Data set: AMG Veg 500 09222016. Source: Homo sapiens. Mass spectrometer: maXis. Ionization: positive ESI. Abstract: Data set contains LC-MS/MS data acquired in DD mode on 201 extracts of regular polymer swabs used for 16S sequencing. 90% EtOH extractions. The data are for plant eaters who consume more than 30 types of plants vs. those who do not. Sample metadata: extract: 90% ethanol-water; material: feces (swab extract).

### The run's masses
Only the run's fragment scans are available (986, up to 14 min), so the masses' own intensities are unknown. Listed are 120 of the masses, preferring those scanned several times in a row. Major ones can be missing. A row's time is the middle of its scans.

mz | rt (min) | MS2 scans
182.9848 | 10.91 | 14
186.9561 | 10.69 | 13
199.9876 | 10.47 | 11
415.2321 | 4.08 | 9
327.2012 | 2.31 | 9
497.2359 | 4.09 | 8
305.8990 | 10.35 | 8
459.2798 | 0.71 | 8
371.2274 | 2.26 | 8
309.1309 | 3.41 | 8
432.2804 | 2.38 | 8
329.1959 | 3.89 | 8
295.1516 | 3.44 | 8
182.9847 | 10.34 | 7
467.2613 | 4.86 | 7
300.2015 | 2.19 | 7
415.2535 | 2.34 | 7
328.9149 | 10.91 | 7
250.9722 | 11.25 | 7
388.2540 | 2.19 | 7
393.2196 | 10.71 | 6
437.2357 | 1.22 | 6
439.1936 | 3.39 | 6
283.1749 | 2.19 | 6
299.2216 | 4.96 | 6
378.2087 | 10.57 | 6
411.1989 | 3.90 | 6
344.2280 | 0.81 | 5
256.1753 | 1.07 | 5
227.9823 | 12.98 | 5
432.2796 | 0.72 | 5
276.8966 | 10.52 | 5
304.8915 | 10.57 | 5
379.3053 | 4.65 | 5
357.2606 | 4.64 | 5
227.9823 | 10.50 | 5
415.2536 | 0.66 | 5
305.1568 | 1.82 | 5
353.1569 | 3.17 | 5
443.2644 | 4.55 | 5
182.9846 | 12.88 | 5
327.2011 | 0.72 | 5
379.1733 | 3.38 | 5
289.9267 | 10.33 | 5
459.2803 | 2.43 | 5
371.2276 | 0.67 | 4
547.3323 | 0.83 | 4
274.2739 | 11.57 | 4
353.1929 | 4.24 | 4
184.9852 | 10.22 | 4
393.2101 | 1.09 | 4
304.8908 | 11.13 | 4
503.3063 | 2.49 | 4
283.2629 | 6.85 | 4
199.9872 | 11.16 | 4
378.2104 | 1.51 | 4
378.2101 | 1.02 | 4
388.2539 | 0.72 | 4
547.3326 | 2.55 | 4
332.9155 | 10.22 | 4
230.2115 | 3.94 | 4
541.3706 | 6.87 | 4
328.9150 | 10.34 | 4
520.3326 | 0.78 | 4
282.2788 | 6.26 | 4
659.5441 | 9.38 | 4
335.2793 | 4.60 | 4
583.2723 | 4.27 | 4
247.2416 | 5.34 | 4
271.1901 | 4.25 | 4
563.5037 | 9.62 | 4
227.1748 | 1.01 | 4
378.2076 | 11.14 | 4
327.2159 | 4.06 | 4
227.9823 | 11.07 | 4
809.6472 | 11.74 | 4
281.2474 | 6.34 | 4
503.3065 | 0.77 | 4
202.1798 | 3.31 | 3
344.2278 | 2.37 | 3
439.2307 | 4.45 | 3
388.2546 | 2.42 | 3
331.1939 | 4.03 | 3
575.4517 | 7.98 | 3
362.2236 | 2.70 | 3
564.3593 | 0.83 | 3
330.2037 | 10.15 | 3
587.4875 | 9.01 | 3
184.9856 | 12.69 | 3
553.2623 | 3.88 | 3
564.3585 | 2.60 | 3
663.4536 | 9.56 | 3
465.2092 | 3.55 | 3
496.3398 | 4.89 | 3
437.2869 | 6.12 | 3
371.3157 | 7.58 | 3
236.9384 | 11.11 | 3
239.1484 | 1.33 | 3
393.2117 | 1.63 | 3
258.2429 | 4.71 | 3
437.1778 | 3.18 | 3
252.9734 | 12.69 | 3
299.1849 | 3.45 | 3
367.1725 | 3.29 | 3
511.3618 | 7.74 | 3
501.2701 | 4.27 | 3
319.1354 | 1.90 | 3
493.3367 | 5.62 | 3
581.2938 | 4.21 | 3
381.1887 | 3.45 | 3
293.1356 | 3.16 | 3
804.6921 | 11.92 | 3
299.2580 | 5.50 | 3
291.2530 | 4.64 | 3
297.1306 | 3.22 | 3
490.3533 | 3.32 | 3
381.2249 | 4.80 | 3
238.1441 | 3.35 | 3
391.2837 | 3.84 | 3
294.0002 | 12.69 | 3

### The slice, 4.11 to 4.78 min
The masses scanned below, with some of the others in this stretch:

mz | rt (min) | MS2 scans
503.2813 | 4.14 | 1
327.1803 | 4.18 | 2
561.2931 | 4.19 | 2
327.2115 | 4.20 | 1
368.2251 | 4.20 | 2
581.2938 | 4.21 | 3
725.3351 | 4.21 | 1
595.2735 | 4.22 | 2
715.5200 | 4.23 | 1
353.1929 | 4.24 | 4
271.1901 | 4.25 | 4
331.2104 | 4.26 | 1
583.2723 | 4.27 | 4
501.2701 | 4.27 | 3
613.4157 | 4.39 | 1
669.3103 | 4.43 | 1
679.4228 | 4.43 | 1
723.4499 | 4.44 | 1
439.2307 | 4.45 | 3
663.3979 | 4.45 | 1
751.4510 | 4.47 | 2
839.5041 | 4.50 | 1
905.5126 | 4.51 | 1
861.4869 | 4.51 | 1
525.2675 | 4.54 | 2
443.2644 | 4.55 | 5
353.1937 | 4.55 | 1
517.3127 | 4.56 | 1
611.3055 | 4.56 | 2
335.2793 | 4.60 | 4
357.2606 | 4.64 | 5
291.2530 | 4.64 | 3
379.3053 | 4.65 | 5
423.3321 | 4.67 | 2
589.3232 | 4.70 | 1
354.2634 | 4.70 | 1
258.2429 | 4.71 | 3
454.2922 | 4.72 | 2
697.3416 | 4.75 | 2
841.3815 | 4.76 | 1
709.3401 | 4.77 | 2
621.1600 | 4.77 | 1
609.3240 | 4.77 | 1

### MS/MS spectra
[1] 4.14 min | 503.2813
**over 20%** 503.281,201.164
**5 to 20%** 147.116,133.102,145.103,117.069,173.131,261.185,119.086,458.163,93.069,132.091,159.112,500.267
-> Low-mass fragments fit 173.131 C13H17+, 159.112 C7H15N2O2+, 147.116 C11H15+, 117.069 C9H9+, 93.069 C7H9+. No confident formula. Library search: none.

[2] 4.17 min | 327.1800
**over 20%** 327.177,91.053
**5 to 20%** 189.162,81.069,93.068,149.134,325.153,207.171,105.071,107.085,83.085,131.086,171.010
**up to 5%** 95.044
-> Best ion formula, uncertain: C17H27O6+.

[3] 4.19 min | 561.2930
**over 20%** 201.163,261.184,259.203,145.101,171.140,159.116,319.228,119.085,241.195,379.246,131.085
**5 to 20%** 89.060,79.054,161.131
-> Low-mass fragments fit 161.131 C12H17+, 159.116 C12H15+, 131.085 C10H11+, 119.085 C9H11+, 89.060 C4H9O2+, 79.054 C6H7+. No confident formula. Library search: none.

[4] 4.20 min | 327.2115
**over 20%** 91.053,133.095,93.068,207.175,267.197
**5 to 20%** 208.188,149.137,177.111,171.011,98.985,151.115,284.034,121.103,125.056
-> Low-mass fragments fit 91.053 C7H7+. No confident formula. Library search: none.

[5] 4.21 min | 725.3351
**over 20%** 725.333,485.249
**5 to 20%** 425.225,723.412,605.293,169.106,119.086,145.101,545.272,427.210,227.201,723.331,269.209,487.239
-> Precursor loses C6H12O6 to 545.272. Low-mass fragments fit 145.101 C11H13+. No confident formula. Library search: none.

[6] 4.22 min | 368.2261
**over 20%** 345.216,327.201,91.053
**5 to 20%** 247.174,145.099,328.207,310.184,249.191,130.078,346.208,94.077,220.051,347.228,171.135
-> No confident formula. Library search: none.

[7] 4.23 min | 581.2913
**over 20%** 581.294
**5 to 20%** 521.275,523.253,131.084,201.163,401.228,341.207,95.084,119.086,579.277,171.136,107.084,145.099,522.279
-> Best ion formula, uncertain: C28H46NaO11+. A better scan would help confirm this.

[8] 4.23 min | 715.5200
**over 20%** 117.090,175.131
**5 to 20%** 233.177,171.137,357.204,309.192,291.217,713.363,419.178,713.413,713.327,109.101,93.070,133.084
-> Best ion formula, uncertain: C36H75O13+. Estimated probability 0.86.
Fragment ions:
- 93.070 C7H9+
- 109.101 C8H13+
- 117.090 C6H13O2+
- 133.084 C6H13O3+
- 171.137 C10H19O2+
- 175.131 C9H19O3+
- 357.204 C22H29O4+

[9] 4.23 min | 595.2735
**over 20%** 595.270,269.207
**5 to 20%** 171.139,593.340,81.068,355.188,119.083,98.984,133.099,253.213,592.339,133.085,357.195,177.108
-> No confident formula. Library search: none.

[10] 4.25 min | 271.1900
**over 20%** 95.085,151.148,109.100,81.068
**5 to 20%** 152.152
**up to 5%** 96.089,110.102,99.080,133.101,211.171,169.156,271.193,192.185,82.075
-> Likely formula C15H26O4 ([M+H]+, ion C15H27O4+). Estimated probability 0.88.
Fragment ions:
- 95.085 C7H11+
- 109.100 C8H13+
- 151.148 C11H19+

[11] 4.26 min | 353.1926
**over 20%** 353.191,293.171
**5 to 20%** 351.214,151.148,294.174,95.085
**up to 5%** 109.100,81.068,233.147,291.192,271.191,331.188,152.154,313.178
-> Best ion formula, uncertain: C17H30NaO6+. A better scan would help confirm this. Estimated probability 0.77.
Fragment ions:
- 95.085 C7H11+
- 109.100 C8H13+
- 151.148 C11H19+
- 291.192 C16H28NaO3+ (loss of CH2O3)
- 293.171 C15H26NaO4+ (loss of C2H4O2)
- 353.191 precursor

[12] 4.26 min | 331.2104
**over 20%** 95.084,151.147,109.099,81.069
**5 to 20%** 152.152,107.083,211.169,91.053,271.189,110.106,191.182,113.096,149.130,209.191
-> Best ion formula, uncertain: C17H31O6+. Estimated probability 0.68.
Fragment ions:
- 81.069 C6H9+
- 91.053 C7H7+
- 95.084 C7H11+
- 113.096 C7H13O+
- 151.147 C11H19+
- 211.169 C13H23O2+
- 271.189 C15H27O4+ (loss of C2H4O2)

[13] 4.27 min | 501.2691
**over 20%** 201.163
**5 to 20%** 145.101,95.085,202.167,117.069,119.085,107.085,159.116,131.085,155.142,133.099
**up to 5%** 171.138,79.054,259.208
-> Best ion formula, uncertain: C25H41O10+. Estimated probability 0.88.
Fragment ions:
- 79.054 C6H7+
- 95.085 C7H11+
- 107.085 C8H11+
- 117.069 C9H9+
- 119.085 C9H11+
- 131.085 C10H11+
- 145.101 C11H13+
- 155.142 C10H19O+
- 159.116 C12H15+
- 171.138 C10H19O2+
- 201.163 C15H21+

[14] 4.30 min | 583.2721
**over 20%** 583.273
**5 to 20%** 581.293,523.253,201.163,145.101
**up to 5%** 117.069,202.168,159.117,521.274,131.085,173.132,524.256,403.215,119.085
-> Low-mass fragments fit 173.132 C13H17+, 159.117 C12H15+, 131.085 C10H11+, 119.085 C9H11+, 117.069 C9H9+. No confident formula. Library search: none.

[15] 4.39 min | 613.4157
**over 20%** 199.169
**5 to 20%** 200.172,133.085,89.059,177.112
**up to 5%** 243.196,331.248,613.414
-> Best ion formula, uncertain: C30H61O12+. Estimated probability 0.83.
Fragment ions:
- 89.059 C4H9O2+
- 133.085 C6H13O3+
- 177.112 C8H17O4+
- 199.169 C12H23O2+
- 613.414 precursor

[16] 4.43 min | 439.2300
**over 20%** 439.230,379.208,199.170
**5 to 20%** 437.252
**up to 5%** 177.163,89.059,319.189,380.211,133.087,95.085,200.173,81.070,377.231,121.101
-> Likely formula C21H36O8 ([M+Na]+, ion C21H36NaO8+).

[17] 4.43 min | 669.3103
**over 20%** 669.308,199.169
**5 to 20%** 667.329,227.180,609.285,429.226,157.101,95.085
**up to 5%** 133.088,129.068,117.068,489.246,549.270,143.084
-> Best ion formula, uncertain: C33H49O14+. Estimated probability 0.59.
Fragment ions:
- 95.085 C7H11+
- 117.068 C9H9+
- 129.068 C10H9+
- 143.084 C11H11+
- 157.101 C12H13+
- 199.169 C12H23O2+
- 429.226 C25H33O6+
- 489.246 C27H37O8+
- 609.285 C31H45O12+ (loss of C2H4O2)
- 669.308 precursor

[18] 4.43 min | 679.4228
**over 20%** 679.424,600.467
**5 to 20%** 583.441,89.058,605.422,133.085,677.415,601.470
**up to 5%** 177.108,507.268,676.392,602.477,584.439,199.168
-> Best ion formula, uncertain: C32H64NaO13+. Another ion of the same compound would help confirm this.

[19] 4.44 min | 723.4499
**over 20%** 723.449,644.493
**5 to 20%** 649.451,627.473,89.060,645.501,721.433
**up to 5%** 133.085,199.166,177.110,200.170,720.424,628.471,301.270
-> Best ion formula, uncertain: C34H68NaO14+. Another ion of the same compound would help confirm this.

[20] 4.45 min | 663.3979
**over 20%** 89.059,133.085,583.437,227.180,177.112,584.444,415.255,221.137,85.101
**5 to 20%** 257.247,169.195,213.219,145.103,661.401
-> Likely formula C30H62O13S ([M+H]+, ion C30H63O13S+). Estimated probability 0.81. Likely class: Organic sulfuric acids and derivatives.
Fragment ions:
- 85.101 C6H13+
- 89.059 C4H9O2+
- 133.085 C6H13O3+
- 145.103 C8H17S+
- 221.137 C10H21O5+
- 257.247 C16H33O2+
- 583.437 C30H63O10+ (loss of SO3)
Ranked candidates for C30H62O13S [M+H]+:
- CCCCCCCCCCCCOCCOCCOCCOCCOCCOCCOCCOCCOCCOS(=O)(=O)O (0.25)
- something else (0.75)

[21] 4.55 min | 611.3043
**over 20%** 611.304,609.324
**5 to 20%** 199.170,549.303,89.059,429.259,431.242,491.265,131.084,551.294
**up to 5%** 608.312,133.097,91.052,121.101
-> Best ion formula, uncertain: C29H48NaO12+. A better scan would help confirm this.

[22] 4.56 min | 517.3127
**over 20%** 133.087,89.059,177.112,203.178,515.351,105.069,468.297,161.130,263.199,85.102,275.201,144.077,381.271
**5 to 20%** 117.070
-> Best ion formula, uncertain: C28H46NaO7+.

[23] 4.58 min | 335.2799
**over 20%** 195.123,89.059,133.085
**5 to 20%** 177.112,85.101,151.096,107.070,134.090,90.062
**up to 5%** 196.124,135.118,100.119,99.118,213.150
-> Composition C18H39O5+; not identified further. Estimated probability 1.00. Likely class: Organooxygen compounds.
Fragment ions:
- 85.101 C6H13+
- 107.070 C4H11O3+
- 151.096 C6H15O4+

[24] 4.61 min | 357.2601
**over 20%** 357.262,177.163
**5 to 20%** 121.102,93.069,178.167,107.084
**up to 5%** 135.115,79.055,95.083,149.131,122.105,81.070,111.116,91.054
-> Low-mass fragments fit 149.131 C11H17+, 111.116 C8H15+, 93.069 C7H9+, 91.054 C7H7+, 81.070 C6H9+. No confident formula. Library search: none.

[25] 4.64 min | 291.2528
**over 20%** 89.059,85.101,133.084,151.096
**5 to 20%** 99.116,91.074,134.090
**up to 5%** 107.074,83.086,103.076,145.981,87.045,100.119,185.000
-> Likely formula C16H34O4 ([M+H]+, ion C16H35O4+). A better scan would help confirm this. Estimated probability 0.85.
Fragment ions:
- 83.086 C6H11+
- 85.101 C6H13+
- 99.116 C7H15+
- 151.096 C6H15O4+
Ranked candidates for C16H34O4 [M+H]+:
- 2-[2-(2-decoxyethoxy)ethoxy]ethanol, CCCCCCCCCCOCCOCCOCCO (0.28)
- 2-[2-[2-(3-methylnonoxy)ethoxy]ethoxy]ethanol, CCCCCCC(C)CCOCCOCCOCCO (0.03)
- something else (0.69)

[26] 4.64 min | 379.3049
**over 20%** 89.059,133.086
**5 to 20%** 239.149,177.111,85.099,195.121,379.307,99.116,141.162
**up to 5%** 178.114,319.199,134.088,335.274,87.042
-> Likely formula C20H42O6 ([M+H]+, ion C20H43O6+). A better scan would help confirm this. Estimated probability 0.80.
Fragment ions:
- 89.059 C4H9O2+
- 99.116 C7H15+
- 133.086 C6H13O3+
- 177.111 C8H17O4+
- 195.121 C8H19O5+
- 379.307 precursor
Ranked candidates for C20H42O6 [M+H]+:
- 2-[2-[2-[2-(2-decoxyethoxy)ethoxy]ethoxy]ethoxy]ethanol, CCCCCCCCCCOCCOCCOCCOCCOCCO (0.31)
- CC(C)CCCCCCCOCCOCCOCCOCCOCCO (0.08)
- CCCCCCC(C)CCOCCOCCOCCOCCOCCO (0.05)
- CCCCCCCC(C)COCCOCCOCCOCCOCCO (0.04)
- something else (0.52)

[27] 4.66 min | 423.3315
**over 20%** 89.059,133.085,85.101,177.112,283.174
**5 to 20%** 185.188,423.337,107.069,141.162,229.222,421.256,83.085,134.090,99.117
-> Tentatively CCCCCCCCCCOCCOCCOCCOCCOCCOCCO or a related isomer (C22H46O7, [M+H]+). Estimated probability 0.61.
Fragment ions:
- 83.085 C6H11+
- 85.101 C6H13+
- 89.059 C4H9O2+
- 99.117 C7H15+
- 107.069 C4H11O3+
- 133.085 C6H13O3+
- 141.162 C10H21+
- 185.188 C12H25O+
- 283.174 C12H27O7+

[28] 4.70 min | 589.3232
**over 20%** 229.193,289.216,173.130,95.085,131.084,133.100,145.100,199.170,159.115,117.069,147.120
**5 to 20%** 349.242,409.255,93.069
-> Low-mass fragments fit 145.100 C11H13+, 133.100 C10H13+, 131.084 C10H11+, 117.069 C9H9+, 95.085 C7H11+, 93.069 C7H9+. No confident formula. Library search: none.

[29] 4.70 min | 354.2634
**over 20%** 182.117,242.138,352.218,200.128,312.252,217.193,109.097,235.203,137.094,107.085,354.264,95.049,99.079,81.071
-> Composition C20H36NO4+; not identified further.

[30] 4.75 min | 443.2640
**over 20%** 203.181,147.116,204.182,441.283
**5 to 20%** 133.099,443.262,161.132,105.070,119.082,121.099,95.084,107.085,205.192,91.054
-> Composition C23H39O8+; not identified further. A better scan would help confirm this.

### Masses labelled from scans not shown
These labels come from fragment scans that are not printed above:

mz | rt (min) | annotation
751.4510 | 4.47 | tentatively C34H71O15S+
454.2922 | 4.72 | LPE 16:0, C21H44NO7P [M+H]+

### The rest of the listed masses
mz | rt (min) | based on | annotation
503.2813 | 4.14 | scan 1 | unknown
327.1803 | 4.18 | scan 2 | tentatively C17H27O6+
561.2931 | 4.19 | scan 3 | unknown
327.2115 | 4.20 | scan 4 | unknown
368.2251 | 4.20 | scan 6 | unknown
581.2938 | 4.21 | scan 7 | tentatively C28H46NaO11+
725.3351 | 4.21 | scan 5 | unknown
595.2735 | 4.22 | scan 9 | unknown
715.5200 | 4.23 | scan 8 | tentatively C36H75O13+
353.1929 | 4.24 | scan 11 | tentatively C17H30NaO6+
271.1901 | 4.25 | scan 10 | probably C15H26O4 [M+H]+
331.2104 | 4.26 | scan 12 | tentatively C17H31O6+
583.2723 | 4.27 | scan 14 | unknown
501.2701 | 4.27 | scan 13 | tentatively C25H41O10+
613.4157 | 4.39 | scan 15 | tentatively C30H61O12+
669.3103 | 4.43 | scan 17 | tentatively C33H49O14+
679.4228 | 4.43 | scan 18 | tentatively C32H64NaO13+
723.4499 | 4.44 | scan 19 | tentatively C34H68NaO14+
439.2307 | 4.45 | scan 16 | probably C21H36O8 [M+Na]+
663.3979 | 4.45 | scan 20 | probably C30H62O13S [M+H]+
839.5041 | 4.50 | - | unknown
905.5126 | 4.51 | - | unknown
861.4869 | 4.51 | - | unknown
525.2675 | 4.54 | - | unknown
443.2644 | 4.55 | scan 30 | probably C23H39O8+
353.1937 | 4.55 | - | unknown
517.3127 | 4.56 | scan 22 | tentatively C28H46NaO7+
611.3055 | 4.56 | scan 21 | tentatively C29H48NaO12+
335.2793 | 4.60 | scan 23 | C18H39O5+
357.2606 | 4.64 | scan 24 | unknown
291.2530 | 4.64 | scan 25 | probably C16H34O4 [M+H]+
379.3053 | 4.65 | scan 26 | probably C20H42O6 [M+H]+
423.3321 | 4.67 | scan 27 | tentatively CCCCCCCCCCOCCOCCOCCOCCOCCOCCO or an isomer, C22H46O7 [M+H]+, usually a lab contaminant
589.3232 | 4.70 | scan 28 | unknown
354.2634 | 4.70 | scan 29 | probably C20H36NO4+
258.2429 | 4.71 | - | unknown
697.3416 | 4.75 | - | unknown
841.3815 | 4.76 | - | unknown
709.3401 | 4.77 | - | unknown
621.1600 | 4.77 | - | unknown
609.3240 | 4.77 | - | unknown